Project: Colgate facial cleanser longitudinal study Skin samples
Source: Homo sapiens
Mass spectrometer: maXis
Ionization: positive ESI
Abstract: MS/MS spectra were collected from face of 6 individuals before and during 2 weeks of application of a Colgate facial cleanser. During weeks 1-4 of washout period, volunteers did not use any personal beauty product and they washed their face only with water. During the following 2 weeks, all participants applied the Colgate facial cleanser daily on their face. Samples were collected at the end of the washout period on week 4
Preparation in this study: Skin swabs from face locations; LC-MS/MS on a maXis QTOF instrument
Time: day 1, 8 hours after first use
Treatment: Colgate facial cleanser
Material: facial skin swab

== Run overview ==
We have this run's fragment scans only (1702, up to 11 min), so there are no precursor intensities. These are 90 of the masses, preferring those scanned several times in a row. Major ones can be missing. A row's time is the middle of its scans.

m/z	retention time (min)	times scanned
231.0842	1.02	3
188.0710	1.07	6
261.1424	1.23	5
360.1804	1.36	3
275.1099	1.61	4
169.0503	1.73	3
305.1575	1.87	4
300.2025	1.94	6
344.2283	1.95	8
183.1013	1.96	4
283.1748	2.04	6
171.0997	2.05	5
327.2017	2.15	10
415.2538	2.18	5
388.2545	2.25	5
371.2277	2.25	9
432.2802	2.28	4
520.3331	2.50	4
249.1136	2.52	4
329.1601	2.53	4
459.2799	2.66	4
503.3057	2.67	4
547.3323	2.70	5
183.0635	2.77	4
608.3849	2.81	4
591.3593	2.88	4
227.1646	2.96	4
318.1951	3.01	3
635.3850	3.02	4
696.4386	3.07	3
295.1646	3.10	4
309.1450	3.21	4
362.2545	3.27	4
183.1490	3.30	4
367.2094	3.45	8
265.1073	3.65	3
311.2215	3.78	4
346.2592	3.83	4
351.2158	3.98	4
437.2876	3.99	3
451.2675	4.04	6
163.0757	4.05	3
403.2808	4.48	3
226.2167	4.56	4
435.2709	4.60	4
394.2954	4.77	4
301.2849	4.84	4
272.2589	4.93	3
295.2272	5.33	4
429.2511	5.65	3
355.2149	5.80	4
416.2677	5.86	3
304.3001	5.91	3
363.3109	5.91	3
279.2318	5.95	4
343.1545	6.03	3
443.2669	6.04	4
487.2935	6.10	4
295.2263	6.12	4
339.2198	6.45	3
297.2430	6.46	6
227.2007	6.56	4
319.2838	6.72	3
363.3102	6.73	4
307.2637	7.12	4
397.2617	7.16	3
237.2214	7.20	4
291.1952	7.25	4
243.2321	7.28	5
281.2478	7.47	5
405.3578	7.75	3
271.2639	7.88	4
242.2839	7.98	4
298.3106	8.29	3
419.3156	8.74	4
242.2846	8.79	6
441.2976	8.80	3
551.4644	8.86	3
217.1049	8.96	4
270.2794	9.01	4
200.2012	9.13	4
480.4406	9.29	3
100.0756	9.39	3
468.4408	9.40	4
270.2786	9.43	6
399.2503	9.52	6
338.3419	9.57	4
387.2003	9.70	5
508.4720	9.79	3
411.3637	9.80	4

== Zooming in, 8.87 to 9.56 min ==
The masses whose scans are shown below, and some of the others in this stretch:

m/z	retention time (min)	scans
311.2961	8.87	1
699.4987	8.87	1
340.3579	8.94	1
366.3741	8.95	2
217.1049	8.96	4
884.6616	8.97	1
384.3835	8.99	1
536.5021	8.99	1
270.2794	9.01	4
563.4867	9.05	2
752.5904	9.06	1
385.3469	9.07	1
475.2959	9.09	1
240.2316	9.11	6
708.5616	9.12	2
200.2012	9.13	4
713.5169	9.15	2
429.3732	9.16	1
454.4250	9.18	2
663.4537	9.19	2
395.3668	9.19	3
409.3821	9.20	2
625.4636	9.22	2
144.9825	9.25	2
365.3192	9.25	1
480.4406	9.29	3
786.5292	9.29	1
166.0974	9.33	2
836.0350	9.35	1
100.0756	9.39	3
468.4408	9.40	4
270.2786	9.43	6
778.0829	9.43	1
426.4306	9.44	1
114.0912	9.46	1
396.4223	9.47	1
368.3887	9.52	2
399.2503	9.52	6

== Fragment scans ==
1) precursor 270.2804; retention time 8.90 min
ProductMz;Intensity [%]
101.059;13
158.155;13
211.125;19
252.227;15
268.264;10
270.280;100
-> Ion formula probably C17H36NO+. A better scan would help confirm this.

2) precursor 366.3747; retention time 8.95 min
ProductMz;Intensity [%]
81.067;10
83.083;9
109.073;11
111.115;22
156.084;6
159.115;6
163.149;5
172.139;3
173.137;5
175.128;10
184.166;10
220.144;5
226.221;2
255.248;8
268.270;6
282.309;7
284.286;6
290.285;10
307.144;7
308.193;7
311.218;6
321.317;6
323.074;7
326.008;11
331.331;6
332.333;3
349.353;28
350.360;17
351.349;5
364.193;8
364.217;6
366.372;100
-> Ion formula probably C24H48NO+. A better scan would help confirm this.

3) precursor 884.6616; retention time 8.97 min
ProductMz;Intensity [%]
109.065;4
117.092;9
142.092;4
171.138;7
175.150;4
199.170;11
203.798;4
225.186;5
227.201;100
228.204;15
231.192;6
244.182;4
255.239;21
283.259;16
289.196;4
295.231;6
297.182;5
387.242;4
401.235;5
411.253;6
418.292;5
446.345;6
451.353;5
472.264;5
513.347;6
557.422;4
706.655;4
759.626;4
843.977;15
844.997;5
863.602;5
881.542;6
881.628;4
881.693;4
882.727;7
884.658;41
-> C46H94NO14+; most likely C46H90O14 as [M+NH4]+. No structure assigned. A better scan would help confirm this. (p = 0.87).
Annotated peaks: 109.065: C7H9O+; 117.092: C6H13O2+; 171.138: C10H19O2+; 175.150: C13H19+; 199.170: C12H23O2+; 225.186: C14H25O2+; 227.201: C14H27O2+; 401.235: C24H33O5+; 411.253: C26H35O4+; 446.345: C31H44NO+

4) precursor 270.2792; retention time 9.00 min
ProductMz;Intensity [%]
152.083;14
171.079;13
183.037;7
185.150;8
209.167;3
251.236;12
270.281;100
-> Ion formula probably C17H36NO+. A better scan would help confirm this.

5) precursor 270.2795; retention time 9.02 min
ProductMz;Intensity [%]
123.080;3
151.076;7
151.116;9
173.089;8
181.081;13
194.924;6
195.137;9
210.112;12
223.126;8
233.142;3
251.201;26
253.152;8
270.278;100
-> Ion formula probably C17H36NO+. A better scan would help confirm this.

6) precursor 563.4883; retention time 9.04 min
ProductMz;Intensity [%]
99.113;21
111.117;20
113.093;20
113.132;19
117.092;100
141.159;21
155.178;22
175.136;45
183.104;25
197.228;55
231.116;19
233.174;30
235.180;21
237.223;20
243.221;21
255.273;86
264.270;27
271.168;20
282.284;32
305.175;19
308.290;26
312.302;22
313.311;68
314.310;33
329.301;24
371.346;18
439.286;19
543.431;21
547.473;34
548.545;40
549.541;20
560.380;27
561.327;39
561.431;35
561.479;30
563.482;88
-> Low-mass fragments fit 113.132 C8H17+, 111.117 C8H15+. No formula scored well. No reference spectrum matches.

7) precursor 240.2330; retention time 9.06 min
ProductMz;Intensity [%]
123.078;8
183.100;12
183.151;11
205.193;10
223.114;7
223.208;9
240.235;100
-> Ion formula probably C15H30NO+. A better scan would help confirm this.

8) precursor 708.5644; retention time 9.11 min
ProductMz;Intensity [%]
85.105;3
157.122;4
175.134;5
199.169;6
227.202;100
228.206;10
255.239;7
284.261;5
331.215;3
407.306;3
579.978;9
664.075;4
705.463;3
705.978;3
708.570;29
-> C38H78NO10+; most likely C38H74O10 as [M+NH4]+. No structure assigned. (p = 0.86). Likely class: Glycerolipids. A better scan would help confirm this.
Chance of each structure for C38H74O10 [M+NH4]+: CCCCCCCCCCCC(=O)OCCOCCOCCOCCOCCOCCOCCOC(=O)CCCCCCCCCCC 0.39; something else 0.61
Annotated peaks: 157.122: C9H17O2+; 175.134: C9H19O3+; 199.169: C12H23O2+; 227.202: C14H27O2+; 284.261: C17H34NO2+; 708.570: C38H78NO10+ precursor

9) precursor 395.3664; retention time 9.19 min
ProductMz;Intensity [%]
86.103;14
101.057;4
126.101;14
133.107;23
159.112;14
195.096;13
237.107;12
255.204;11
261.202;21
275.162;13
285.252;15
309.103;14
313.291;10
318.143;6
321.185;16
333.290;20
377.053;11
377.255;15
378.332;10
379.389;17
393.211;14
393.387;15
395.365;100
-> Ion formula probably C29H47+. A better scan would help confirm this. Some main peaks are unassigned, so the spectrum may be mixed.

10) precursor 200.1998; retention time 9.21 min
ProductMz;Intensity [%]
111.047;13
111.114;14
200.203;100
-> The ion is C12H26NO+. A better scan would help confirm this.

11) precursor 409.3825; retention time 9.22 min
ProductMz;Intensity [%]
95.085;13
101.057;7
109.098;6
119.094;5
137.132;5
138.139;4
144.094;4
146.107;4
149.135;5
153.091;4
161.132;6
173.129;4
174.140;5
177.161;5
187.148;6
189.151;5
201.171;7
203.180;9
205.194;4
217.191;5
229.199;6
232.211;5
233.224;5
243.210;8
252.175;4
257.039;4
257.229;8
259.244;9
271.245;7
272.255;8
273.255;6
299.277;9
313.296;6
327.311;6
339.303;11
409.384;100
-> Ion formula probably C30H49+.

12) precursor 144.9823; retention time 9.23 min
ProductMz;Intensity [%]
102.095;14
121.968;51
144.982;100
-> Likely inorganic or metal-containing ion. (p = 0.80)

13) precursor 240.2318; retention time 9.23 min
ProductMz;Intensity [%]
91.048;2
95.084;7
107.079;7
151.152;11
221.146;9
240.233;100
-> Ion formula probably C15H30NO+.

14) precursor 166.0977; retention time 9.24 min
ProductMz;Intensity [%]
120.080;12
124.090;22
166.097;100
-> C8H12N3O+; most likely C8H11N3O as [M+H]+. No structure assigned.

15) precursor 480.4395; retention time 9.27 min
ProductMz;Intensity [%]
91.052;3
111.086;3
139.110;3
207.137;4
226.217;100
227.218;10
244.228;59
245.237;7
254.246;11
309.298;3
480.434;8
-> Ion formula probably C30H58NO3+. A better scan would help confirm this. (p = 0.82).
Annotated peaks: 207.137: C13H19O2+; 226.217: C14H28NO+; 244.228: C14H30NO2+

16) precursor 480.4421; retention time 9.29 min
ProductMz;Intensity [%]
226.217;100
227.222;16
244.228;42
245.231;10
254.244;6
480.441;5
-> Ion formula probably C30H58NO3+. A better scan would help confirm this. (p = 0.82).
Annotated peaks: 226.217: C14H28NO+; 244.228: C14H30NO2+; 480.441: C30H58NO3+ precursor

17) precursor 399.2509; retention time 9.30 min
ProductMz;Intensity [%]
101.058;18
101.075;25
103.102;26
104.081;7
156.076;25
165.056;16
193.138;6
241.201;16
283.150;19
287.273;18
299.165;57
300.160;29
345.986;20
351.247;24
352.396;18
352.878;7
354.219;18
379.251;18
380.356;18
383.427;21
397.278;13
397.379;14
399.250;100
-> The ion is C18H40O7P+. A better scan would help confirm this.

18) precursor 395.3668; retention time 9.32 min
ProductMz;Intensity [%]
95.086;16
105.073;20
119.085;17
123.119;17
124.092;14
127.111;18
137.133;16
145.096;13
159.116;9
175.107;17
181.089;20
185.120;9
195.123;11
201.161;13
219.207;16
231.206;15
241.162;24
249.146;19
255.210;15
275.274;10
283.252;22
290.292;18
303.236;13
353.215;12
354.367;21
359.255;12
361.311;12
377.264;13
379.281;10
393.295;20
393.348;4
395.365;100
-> Ion formula probably C29H47+. A better scan would help confirm this. Some main peaks are unassigned, so the spectrum may be mixed.

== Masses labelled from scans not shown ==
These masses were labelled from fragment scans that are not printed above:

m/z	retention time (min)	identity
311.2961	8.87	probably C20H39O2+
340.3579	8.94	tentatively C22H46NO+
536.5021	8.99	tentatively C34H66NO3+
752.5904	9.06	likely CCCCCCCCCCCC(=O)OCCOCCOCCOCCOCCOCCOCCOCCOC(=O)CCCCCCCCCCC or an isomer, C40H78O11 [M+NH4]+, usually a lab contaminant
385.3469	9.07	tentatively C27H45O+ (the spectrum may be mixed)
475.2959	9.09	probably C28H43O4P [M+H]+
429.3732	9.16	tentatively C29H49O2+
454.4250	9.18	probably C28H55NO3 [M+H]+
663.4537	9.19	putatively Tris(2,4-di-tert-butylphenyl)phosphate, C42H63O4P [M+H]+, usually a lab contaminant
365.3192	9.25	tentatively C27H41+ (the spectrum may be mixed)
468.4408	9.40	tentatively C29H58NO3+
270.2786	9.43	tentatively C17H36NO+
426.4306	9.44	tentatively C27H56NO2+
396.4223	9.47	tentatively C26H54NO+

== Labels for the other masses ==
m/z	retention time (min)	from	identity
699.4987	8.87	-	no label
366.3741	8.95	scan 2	tentatively C24H48NO+
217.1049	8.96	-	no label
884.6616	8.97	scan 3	probably C46H90O14 [M+NH4]+
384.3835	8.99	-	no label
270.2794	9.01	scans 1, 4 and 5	tentatively C17H36NO+
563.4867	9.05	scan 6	no label
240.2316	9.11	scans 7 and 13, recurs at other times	tentatively C15H30NO+ (perhaps background, or a peak's tail)
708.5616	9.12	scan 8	probably C38H74O10 [M+NH4]+
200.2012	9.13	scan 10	probably C12H26NO+
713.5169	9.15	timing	probably [M+Na]+ of the molecule that gives 708.5616 (C38H74O10)
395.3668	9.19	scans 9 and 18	tentatively C29H47+ (the spectrum may be mixed)
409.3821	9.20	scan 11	tentatively C30H49+
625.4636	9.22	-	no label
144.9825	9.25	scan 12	probably an inorganic or metal-containing ion
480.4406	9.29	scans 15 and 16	tentatively C30H58NO3+
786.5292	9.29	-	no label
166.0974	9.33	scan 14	probably C8H11N3O [M+H]+
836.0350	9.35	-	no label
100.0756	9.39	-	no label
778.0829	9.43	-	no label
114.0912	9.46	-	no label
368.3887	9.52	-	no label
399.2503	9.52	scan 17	probably C18H40O7P+

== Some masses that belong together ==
- At 9.12 min, 2 masses probably come from one molecule, C38H74O10: 708.5616 [M+NH4]+ and 713.5169 [M+Na]+.